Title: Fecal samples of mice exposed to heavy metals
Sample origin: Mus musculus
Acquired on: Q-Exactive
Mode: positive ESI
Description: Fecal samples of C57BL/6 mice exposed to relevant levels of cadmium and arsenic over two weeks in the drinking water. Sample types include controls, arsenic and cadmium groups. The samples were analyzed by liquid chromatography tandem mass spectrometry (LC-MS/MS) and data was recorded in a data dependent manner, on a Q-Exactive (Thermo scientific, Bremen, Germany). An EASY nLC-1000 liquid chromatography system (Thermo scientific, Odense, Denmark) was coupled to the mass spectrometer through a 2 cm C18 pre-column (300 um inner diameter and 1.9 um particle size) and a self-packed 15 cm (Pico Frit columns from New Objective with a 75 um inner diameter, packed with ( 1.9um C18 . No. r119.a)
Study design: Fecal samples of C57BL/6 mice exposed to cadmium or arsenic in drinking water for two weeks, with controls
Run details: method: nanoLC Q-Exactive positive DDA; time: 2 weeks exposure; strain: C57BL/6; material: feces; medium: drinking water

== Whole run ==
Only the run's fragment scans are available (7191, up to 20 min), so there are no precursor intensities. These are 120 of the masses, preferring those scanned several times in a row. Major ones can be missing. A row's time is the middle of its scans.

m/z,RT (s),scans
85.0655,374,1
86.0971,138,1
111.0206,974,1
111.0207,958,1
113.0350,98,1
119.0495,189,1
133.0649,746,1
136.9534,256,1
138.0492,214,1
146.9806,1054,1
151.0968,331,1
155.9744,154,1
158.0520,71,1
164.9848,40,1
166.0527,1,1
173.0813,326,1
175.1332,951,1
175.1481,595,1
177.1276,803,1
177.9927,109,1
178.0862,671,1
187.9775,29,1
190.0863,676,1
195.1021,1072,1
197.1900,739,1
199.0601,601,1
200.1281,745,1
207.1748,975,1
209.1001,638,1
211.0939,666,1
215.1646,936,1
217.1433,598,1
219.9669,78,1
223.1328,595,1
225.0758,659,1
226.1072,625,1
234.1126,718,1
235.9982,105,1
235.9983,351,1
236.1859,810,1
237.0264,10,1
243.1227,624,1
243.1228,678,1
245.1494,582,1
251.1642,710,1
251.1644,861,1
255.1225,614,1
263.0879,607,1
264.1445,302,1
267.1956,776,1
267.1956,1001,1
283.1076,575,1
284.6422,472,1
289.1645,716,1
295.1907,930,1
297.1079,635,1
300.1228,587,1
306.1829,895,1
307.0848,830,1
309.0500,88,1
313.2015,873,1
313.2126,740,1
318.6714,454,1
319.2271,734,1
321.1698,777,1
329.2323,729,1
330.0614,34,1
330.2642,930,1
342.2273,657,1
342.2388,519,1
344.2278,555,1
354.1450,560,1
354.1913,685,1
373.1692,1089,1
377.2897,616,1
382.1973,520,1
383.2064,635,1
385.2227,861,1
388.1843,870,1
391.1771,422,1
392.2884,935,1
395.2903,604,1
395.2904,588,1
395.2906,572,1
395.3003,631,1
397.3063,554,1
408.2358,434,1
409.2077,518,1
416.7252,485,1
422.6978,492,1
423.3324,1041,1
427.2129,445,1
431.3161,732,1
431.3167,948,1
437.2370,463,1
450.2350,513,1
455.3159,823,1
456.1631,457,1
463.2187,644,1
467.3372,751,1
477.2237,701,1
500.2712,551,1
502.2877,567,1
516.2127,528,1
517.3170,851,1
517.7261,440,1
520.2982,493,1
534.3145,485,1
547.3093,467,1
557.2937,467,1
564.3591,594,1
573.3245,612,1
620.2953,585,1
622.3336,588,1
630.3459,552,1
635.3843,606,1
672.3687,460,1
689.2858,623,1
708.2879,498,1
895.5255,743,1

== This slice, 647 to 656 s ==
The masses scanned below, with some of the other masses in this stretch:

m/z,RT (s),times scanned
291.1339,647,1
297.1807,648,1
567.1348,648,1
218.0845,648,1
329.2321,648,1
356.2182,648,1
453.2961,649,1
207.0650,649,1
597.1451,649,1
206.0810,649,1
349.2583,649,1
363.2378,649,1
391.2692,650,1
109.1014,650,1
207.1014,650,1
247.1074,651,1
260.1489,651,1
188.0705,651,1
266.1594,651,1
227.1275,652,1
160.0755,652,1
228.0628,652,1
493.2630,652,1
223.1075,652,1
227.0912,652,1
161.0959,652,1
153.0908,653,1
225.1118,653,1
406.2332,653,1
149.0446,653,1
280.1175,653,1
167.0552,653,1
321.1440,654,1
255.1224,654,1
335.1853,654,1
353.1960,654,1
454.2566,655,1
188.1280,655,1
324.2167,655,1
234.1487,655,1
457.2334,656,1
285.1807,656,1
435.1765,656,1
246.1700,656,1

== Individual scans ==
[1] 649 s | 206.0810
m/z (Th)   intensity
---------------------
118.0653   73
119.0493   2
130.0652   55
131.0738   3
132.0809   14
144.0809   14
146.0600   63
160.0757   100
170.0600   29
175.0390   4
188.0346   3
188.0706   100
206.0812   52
Indolelactic acid, C11H11NO3, [M+H]+, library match (level 2). SMILES O=C(O)C(O)Cc1c[nH]c2ccccc12.
Fragment ions:
118.0653 C8H8N+ from *c1c[nH]c2ccccc12
130.0652 C9H8N+ indolylmethyl (quinolinium)
132.0809 C9H10N+ from *Cc1c[nH]c2ccccc12
144.0809 C10H10N+ (CH2O3 lost)
146.0600 C9H8NO+ (C2H4O2 lost)
160.0757 C10H10NO+ (CH2O2 lost)
170.0600 C11H8NO+ (2 H2O lost)
188.0706 C11H10NO2+ (H2O lost)
206.0812 C11H12NO3+ (precursor)

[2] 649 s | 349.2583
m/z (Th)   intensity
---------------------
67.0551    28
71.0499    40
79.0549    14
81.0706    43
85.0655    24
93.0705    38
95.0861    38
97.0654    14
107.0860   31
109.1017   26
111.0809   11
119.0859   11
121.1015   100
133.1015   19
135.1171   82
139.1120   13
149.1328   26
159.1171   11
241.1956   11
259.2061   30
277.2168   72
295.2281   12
C18H37O6+; most likely C18H36O6 as [M+H]+. No structure assigned. Estimated probability 0.97. Likely class: Fatty Acyls.
Candidates for C18H36O6 [M+H]+, with the chance of each:
9,10,12,13-Tetrahydroxyoctadecanoic acid, CCCCCC(O)C(O)CC(O)C(O)CCCCCCCC(=O)O, p=19%
O=C(O)CCCCCCCC(O)CCC(O)C(O)CCCCCO (in silico), p=5%
other, p=76%
Fragment ions:
67.0551 C5H7+
71.0499 C4H7O+
79.0549 C6H7+
81.0706 C6H9+
85.0655 C5H9O+
93.0705 C7H9+
95.0861 C7H11+
97.0654 C6H9O+
107.0860 C8H11+
109.1017 C8H13+
111.0809 C7H11O+
119.0859 C9H11+
121.1015 C9H13+
133.1015 C10H13+
135.1171 C10H15+
139.1120 C9H15O+
149.1328 C11H17+
159.1171 C12H15+
259.2061 C18H27O+
277.2168 C18H29O2+
295.2281 C18H31O3+ (3 H2O lost)

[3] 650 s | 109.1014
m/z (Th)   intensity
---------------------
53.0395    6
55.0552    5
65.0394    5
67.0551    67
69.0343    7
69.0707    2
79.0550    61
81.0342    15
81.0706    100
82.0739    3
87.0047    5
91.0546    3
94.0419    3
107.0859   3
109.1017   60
Ion formula C8H13+; adduct and structure open. Estimated probability 1.00.
Fragment ions:
53.0395 C4H5+ (C4H8 lost)
55.0552 C4H7+ (C4H6 lost)
65.0394 C5H5+ (C3H8 lost)
67.0551 C5H7+ (C3H6 lost)
79.0550 C6H7+ (C2H6 lost)
81.0706 C6H9+ (C2H4 lost)
109.1017 C8H13+ (precursor)

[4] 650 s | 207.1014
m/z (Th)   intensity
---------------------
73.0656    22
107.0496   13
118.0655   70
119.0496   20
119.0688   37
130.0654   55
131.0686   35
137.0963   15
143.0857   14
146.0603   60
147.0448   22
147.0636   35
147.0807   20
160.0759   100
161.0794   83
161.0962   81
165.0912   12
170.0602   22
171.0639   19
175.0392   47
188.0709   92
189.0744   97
Ion formula C12H15O3+; adduct and structure open. This scan alone may not settle the call. Much of the strong signal is not assigned to this ion.

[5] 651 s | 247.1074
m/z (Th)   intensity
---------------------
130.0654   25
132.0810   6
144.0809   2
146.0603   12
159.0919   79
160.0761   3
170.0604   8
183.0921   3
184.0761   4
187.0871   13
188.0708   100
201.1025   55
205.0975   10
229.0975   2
Level 2: N-Acetyltryptophan | C13H14N2O3 | [M+H]+ | CC(=O)NC(Cc1c[nH]c2ccccc12)C(=O)O. (Organic acids and derivatives > Carboxylic acids and derivatives).
Fragment ions:
130.0654 C9H8N+ indolylmethyl (quinolinium)
132.0810 C9H10N+ from *Cc1c[nH]c2ccccc12
144.0809 C10H10N+ (C3H5NO3 lost)
146.0603 C9H8NO+ (C4H7NO2 lost)
159.0919 C10H11N2+ tryptophan immonium
160.0761 C10H10NO+ (C3H5NO2 lost)
170.0604 C11H8NO+ (C2H7NO2 lost)
183.0921 C12H11N2+ (CH2O2 + H2O lost)
184.0761 C12H10NO+ (CH5NO2 lost)
187.0871 C11H11N2O+ (C2H4O2 lost)
188.0708 C11H10NO2+ from *C(Cc1c[nH]c2ccccc12)C(=O)O
201.1025 C12H13N2O+ (CH2O2 lost)
205.0975 C11H13N2O2+ (C2H2O lost)
229.0975 C13H13N2O2+ (H2O lost)

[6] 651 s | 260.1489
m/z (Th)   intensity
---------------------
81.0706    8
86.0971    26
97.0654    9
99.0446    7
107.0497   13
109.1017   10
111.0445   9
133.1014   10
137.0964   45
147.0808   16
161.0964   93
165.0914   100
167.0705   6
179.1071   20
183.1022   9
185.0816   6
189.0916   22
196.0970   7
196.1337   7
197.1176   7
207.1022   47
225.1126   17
Ion formula C12H22NO5+; adduct and structure open. Estimated probability 1.00.
Fragment ions:
81.0706 C6H9+ (C6H13NO5 lost)
97.0654 C6H9O+ (C6H13NO4 lost)
99.0446 C5H7O2+ (C7H15NO3 lost)
107.0497 C7H7O+
109.1017 C8H13+ (C4H9NO5 lost)
111.0445 C6H7O2+ (C6H15NO3 lost)
133.1014 C10H13+
137.0964 C9H13O+ (C3H9NO4 lost)
147.0808 C10H11O+
161.0964 C11H13O+
165.0914 C10H13O2+
167.0705 C9H11O3+
179.1071 C11H15O2+
183.1022 C10H15O3+ (C2H7NO2 lost)
185.0816 C9H13O4+ (C3H9NO lost)
189.0916 C12H13O2+
196.0970 C10H14NO3+
196.1337 C11H18NO2+ (CH2O2 + H2O lost)
197.1176 C11H17O3+ (CH5NO2 lost)
207.1022 C12H15O3+ (2 H2O + NH3 lost)
225.1126 C12H17O4+ (H2O + NH3 lost)

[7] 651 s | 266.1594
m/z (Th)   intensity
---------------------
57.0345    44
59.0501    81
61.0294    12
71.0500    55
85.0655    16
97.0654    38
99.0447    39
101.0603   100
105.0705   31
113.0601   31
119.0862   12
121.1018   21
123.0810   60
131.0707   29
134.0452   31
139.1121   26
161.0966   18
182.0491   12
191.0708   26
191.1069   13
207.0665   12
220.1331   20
Ion formula C11H24NO6+; adduct and structure open. Estimated probability 0.94.
Fragment ions:
57.0345 C3H5O+
59.0501 C3H7O+
61.0294 C2H5O2+
71.0500 C4H7O+ (C7H17NO5 lost)
85.0655 C5H9O+ (C6H15NO5 lost)
97.0654 C6H9O+
99.0447 C5H7O2+
101.0603 C5H9O2+ (C6H15NO4 lost)
105.0705 C8H9+
113.0601 C6H9O2+
119.0862 C9H11+
121.1018 C9H13+
123.0810 C8H11O+
131.0707 C6H11O3+ (C5H13NO3 lost)
139.1121 C9H15O+

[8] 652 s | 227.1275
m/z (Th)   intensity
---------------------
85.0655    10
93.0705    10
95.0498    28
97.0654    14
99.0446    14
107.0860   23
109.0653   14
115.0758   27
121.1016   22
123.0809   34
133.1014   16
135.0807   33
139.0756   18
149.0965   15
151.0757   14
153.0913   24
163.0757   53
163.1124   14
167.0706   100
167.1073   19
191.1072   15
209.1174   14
Ion formula C12H19O4+; adduct and structure open. Estimated probability 1.00.
Fragment ions:
85.0655 C5H9O+ (C7H10O3 lost)
93.0705 C7H9+ (C5H10O4 lost)
95.0498 C6H7O+ (C6H12O3 lost)
97.0654 C6H9O+ (C6H10O3 lost)
99.0446 C5H7O2+ (C7H12O2 lost)
107.0860 C8H11+ (C4H8O4 lost)
109.0653 C7H9O+ (C5H10O3 lost)
115.0758 C6H11O2+ (C6H8O2 lost)
121.1016 C9H13+ (C3H6O4 lost)
123.0809 C8H11O+ (C4H8O3 lost)
133.1014 C10H13+ (C2H6O4 lost)
135.0807 C9H11O+ (C3H8O3 lost)
139.0756 C8H11O2+ (C4H8O2 lost)
149.0965 C10H13O+ (C2H6O3 lost)
151.0757 C9H11O2+ (C3H8O2 lost)
153.0913 C9H13O2+ (C3H6O2 lost)
163.0757 C10H11O2+
163.1124 C11H15O+ (CH2O2 + H2O lost)
167.0706 C9H11O3+ (C3H8O lost)
167.1073 C10H15O2+ (C2H4O2 lost)
191.1072 C12H15O2+ (2 H2O lost)
209.1174 C12H17O3+ (H2O lost)

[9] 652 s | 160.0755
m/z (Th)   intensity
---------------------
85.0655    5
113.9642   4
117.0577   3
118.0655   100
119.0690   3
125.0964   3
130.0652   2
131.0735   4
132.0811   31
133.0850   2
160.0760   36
Ion formula C10H10NO+; adduct and structure open. May be an in-source fragment. Estimated probability 1.00.
Fragment ions:
118.0655 C8H8N+ (C2H2O lost)
132.0811 C9H10N+ (CO lost)
160.0760 C10H10NO+ (precursor)

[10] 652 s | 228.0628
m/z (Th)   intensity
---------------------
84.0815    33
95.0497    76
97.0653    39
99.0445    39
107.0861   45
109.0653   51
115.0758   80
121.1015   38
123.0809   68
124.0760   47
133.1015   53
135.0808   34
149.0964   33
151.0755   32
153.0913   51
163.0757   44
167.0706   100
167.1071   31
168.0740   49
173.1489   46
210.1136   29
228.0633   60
Appears at about the same time as scan 1, and the two masses fit one molecule, C11H11NO3, as [M+H]+ there and [M+Na]+ here. So this ion is probably C11H11NNaO3+.

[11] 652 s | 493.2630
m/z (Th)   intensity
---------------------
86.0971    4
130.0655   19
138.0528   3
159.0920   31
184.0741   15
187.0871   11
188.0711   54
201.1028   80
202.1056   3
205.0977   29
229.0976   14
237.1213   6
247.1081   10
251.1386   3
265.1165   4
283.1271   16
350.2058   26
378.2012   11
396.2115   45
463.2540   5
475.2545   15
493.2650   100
Best ion formula, uncertain: C22H38N4NaO7+. Estimated probability 0.59.
Fragment ions:
86.0971 C5H12N+
130.0655 C9H8N+
159.0920 C10H11N2+
187.0871 C11H11N2O+
188.0711 C11H10NO2+
201.1028 C12H13N2O+
205.0977 C11H13N2O2+
229.0976 C13H13N2O2+
247.1081 C13H15N2O3+
350.2058 C16H29N3NaO4+ (C6H9NO3 lost)
378.2012 C17H29N3NaO5+ (C5H9NO2 lost)
396.2115 C17H31N3NaO6+ (C5H7NO lost)
463.2540 C21H36N4NaO6+ (CH2O lost)
475.2545 C22H36N4NaO6+ (H2O lost)
493.2650 C22H38N4NaO7+ (precursor)

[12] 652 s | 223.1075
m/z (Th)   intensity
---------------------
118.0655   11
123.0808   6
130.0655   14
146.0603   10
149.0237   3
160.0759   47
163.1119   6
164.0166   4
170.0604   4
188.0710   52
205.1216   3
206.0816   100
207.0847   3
Elutes with scan 1, and together they fit one molecule, C11H11NO3, as [M+H]+ there and [M+NH4]+ here. Tentatively Indolelactic acid, O=C(O)C(O)Cc1c[nH]c2ccccc12 (C11H11NO3, [M+NH4]+). Estimated probability 0.65.
Candidates for C11H11NO3 [M+NH4]+, with the chance of each:
Indolelactic acid, O=C(O)C(O)Cc1c[nH]c2ccccc12, p=65%
2-hydroxy-3-(1H-indol-6-yl)propanoic acid, O=C(O)C(O)Cc1ccc2cc[nH]c2c1, p=4%
2-hydroxy-3-(1H-indol-5-yl)propanoic acid, O=C(O)C(O)Cc1ccc2[nH]ccc2c1, p=3%
other, p=28%
Fragment ions:
118.0655 C8H8N+ (C3H7NO3 lost)
123.0808 C8H11O+ (C3H4N2O2 lost)
130.0655 C9H8N+ (C2H7NO3 lost)
146.0603 C9H8NO+ (C2H7NO2 lost)
160.0759 C10H10NO+ (CH5NO2 lost)
170.0604 C11H8NO+ (2 H2O + NH3 lost)
188.0710 C11H10NO2+ (H2O + NH3 lost)
206.0816 C11H12NO3+ (NH3 lost)

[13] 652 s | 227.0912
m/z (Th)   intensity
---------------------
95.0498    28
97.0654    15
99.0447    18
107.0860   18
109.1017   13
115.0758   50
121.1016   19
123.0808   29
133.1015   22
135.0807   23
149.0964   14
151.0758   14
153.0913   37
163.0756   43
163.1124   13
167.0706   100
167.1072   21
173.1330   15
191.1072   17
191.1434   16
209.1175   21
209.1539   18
C11H15O5+; most likely C11H14O5 as [M+H]+. No structure assigned. Estimated probability 0.95.
Fragment ions:
95.0498 C6H7O+ (C5H8O4 lost)
97.0654 C6H9O+ (C5H6O4 lost)
99.0447 C5H7O2+ (C6H8O3 lost)
107.0860 C8H11+ (C3H4O5 lost)
109.1017 C8H13+ (C3H2O5 lost)
115.0758 C6H11O2+ (C5H4O3 lost)
121.1016 C9H13+ (C2H2O5 lost)
123.0808 C8H11O+ (C3H4O4 lost)
135.0807 C9H11O+ (C2H4O4 lost)
149.0964 C10H13O+ (CH2O4 lost)
151.0758 C9H11O2+ (C2H4O3 lost)
153.0913 C9H13O2+ (C2H2O3 lost)
163.0756 C10H11O2+ (CH2O2 + H2O lost)
167.0706 C9H11O3+ (C2H4O2 lost)

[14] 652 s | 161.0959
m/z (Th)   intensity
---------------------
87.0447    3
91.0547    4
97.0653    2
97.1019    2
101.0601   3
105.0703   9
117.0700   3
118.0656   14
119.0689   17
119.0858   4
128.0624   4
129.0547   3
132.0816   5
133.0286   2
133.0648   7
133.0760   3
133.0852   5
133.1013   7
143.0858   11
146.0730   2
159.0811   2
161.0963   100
Best ion formula, uncertain: C11H13O+.

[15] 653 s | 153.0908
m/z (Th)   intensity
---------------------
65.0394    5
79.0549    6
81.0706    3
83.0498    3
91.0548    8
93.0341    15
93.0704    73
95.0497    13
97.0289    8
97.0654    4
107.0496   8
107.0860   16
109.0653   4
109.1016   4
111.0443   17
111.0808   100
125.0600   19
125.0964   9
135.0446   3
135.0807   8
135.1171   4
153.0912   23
Ion formula C9H13O2+; adduct and structure open. Estimated probability 1.00.
Fragment ions:
65.0394 C5H5+ (C4H8O2 lost)
79.0549 C6H7+ (C3H6O2 lost)
91.0548 C7H7+ (C2H6O2 lost)
93.0341 C6H5O+ (C3H8O lost)
93.0704 C7H9+ (C2H4O2 lost)
95.0497 C6H7O+ (C3H6O lost)
97.0289 C5H5O2+ (C4H8 lost)
97.0654 C6H9O+ (C3H4O lost)
107.0496 C7H7O+ (C2H6O lost)
107.0860 C8H11+ (CH2O2 lost)
109.0653 C7H9O+ (C2H4O lost)
109.1016 C8H13+ (CO2 lost)
111.0443 C6H7O2+ (C3H6 lost)
111.0808 C7H11O+ (C2H2O lost)
125.0600 C7H9O2+ (C2H4 lost)
125.0964 C8H13O+ (CO lost)
135.0807 C9H11O+ (H2O lost)
153.0912 C9H13O2+ (precursor)

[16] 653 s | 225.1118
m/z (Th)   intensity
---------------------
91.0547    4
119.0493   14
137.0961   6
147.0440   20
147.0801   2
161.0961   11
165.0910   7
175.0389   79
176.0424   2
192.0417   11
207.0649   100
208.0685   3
Ion formula C12H17O4+; adduct and structure open. This scan alone may not settle the call. Much of the strong signal is not assigned to this ion.

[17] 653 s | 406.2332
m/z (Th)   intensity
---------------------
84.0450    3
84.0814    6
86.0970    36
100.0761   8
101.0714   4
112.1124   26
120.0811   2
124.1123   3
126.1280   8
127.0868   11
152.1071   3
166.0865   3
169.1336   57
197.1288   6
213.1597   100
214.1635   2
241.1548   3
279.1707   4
C21H32N3O5+; most likely C21H31N3O5 as [M+H]+. No structure assigned. Estimated probability 0.96.
Fragment ions:
84.0814 C5H10N+
86.0970 C5H12N+
100.0761 C5H10NO+
112.1124 C7H14N+
126.1280 C8H16N+
127.0868 C6H11N2O+
169.1336 C9H17N2O+
197.1288 C10H17N2O2+
213.1597 C11H21N2O2+ (C10H11NO3 lost)
279.1707 C15H23N2O3+ (C6H9NO2 lost)

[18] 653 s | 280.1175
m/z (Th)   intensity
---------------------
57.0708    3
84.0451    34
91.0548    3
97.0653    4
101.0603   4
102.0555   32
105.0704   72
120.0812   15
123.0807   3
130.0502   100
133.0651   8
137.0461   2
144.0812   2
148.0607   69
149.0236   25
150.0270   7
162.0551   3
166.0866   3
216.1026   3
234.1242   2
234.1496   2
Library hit: O=C(O)CCC(NC(=O)CCc1ccccc1)C(=O)O; C14H17NO5; [M+H]+.
Fragment ions:
84.0451 C4H6NO+ (C10H12O4 lost)
91.0548 C7H7+ benzyl/tropylium
102.0555 C4H8NO2+ (C10H10O3 lost)
105.0704 C8H9+ from *CCc1ccccc1
130.0502 C5H8NO3+ (C9H10O2 lost)
133.0651 C9H9O+ from *C(=O)CCc1ccccc1
148.0607 C5H10NO4+ from *NC(CCC(=O)O)C(=O)O

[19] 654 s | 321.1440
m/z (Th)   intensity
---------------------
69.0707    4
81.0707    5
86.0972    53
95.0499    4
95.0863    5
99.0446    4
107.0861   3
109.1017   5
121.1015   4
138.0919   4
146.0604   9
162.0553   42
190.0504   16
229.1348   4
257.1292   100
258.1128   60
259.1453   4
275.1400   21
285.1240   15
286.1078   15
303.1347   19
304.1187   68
Best ion formula, uncertain: C16H21N2O5+. This ion alone may not settle the call. Estimated probability 0.82.
Fragment ions:
69.0707 C5H9+
81.0707 C6H9+
86.0972 C5H12N+
95.0863 C7H11+
99.0446 C5H7O2+
109.1017 C8H13+
146.0604 C9H8NO+ (C7H13NO4 lost)
162.0553 C9H8NO2+ (C7H13NO3 lost)
190.0504 C10H8NO3+ (C6H13NO2 lost)
229.1348 C14H17N2O+ (C2H4O4 lost)
257.1292 C15H17N2O2+ (CH2O2 + H2O lost)
258.1128 C15H16NO3+ (CH5NO2 lost)
259.1453 C15H19N2O2+ (CH2O3 lost)
275.1400 C15H19N2O3+ (CH2O2 lost)
285.1240 C16H17N2O3+ (2 H2O lost)
286.1078 C16H16NO4+ (H2O + NH3 lost)
303.1347 C16H19N2O4+ (H2O lost)
304.1187 C16H18NO5+ (NH3 lost)

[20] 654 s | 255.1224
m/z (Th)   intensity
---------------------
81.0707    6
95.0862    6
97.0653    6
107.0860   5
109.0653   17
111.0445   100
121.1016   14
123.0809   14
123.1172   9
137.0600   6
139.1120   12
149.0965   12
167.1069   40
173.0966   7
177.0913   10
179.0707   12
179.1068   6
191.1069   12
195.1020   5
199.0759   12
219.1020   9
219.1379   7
Best ion formula, uncertain: C13H19O5+. Estimated probability 0.79.
Fragment ions:
81.0707 C6H9+ (C7H10O5 lost)
95.0862 C7H11+ (C6H8O5 lost)
97.0653 C6H9O+ (C7H10O4 lost)
107.0860 C8H11+ (C5H8O5 lost)
109.0653 C7H9O+ (C6H10O4 lost)
111.0445 C6H7O2+ (C7H12O3 lost)
121.1016 C9H13+ (C4H6O5 lost)
123.0809 C8H11O+ (C5H8O4 lost)
123.1172 C9H15+ (C4H4O5 lost)
137.0600 C8H9O2+ (C5H10O3 lost)
139.1120 C9H15O+ (C4H4O4 lost)
149.0965 C10H13O+ (C3H6O4 lost)
167.1069 C10H15O2+ (C3H4O3 lost)
173.0966 C12H13O+
177.0913 C11H13O2+ (C2H6O3 lost)
179.0707 C10H11O3+ (C3H8O2 lost)
179.1068 C11H15O2+ (C2H4O3 lost)
191.1069 C12H15O2+ (CH2O2 + H2O lost)
195.1020 C11H15O3+ (C2H4O2 lost)
219.1020 C13H15O3+ (2 H2O lost)

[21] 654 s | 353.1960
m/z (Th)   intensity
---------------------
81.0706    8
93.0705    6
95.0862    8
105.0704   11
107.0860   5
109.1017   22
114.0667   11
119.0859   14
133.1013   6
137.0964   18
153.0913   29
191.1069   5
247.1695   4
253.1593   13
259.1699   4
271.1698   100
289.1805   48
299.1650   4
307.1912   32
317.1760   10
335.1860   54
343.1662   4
C19H29O6+; most likely C19H28O6 as [M+H]+. No structure assigned. Estimated probability 0.87.
Fragment ions:
81.0706 C6H9+
93.0705 C7H9+
95.0862 C7H11+
105.0704 C8H9+
107.0860 C8H11+
109.1017 C8H13+
119.0859 C9H11+
133.1013 C10H13+
137.0964 C9H13O+
153.0913 C9H13O2+
191.1069 C12H15O2+ (C7H14O4 lost)
247.1695 C16H23O2+ (C3H6O4 lost)
253.1593 C18H21O+
259.1699 C17H23O2+ (C2H6O4 lost)
271.1698 C18H23O2+
289.1805 C18H25O3+ (CH2O2 + H2O lost)
307.1912 C18H27O4+ (CH2O2 lost)
317.1760 C19H25O4+ (2 H2O lost)
335.1860 C19H27O5+ (H2O lost)

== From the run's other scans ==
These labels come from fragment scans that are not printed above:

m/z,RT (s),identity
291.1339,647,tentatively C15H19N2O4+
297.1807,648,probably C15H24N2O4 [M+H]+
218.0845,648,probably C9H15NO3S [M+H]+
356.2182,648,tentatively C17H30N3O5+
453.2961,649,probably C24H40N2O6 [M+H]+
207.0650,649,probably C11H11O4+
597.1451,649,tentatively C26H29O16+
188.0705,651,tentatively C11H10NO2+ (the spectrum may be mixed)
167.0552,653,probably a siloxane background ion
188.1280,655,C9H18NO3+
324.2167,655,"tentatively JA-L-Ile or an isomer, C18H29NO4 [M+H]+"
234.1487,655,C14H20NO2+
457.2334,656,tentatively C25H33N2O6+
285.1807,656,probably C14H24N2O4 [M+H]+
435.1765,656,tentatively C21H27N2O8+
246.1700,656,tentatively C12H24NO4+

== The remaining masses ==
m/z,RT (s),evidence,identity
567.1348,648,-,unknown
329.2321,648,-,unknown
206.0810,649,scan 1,"putatively Indolelactic acid, C11H11NO3 [M+H]+"
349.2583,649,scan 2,probably C18H36O6 [M+H]+
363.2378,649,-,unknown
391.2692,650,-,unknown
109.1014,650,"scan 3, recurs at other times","C8H13+ (perhaps background, or a peak's tail)"
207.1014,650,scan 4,probably C12H15O3+ (the spectrum may be mixed)
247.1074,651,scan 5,"putatively N-Acetyltryptophan, C13H14N2O3 [M+H]+"
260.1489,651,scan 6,C12H22NO5+
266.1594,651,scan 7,C11H24NO6+
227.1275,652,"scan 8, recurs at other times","C12H19O4+ (perhaps background, or a peak's tail)"
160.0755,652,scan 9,C10H10NO+
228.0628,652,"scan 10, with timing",probably [M+Na]+ of the molecule that gives 206.0810 (putatively Indolelactic acid)
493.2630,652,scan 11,tentatively C22H38N4NaO7+
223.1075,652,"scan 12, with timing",probably [M+NH4]+ of the molecule that gives 206.0810 (putatively Indolelactic acid)
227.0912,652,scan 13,probably C11H14O5 [M+H]+
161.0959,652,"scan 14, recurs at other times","tentatively C11H13O+ (perhaps background, or a peak's tail)"
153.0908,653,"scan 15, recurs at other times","C9H13O2+ (perhaps background, or a peak's tail)"
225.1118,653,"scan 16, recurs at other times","probably C12H17O4+ (the spectrum may be mixed) (perhaps background, or a peak's tail)"
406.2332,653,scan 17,probably C21H31N3O5 [M+H]+
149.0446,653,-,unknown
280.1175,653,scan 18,"putatively O=C(O)CCC(NC(=O)CCc1ccccc1)C(=O)O, C14H17NO5 [M+H]+"
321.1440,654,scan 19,tentatively C16H21N2O5+
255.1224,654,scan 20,tentatively C13H19O5+
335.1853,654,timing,probably [M+H-H2O]+ of the molecule that gives 353.1960 (C19H28O6)
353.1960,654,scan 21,probably C19H28O6 [M+H]+
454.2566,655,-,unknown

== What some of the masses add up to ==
- At 649 s, 3 masses probably come from one molecule, putatively Indolelactic acid (C11H11NO3): 206.0810 [M+H]+, 228.0628 [M+Na]+ and 223.1075 [M+NH4]+.
- At 654 s, 2 masses probably come from one molecule, C19H28O6: 353.1960 [M+H]+ and 335.1853 [M+H-H2O]+.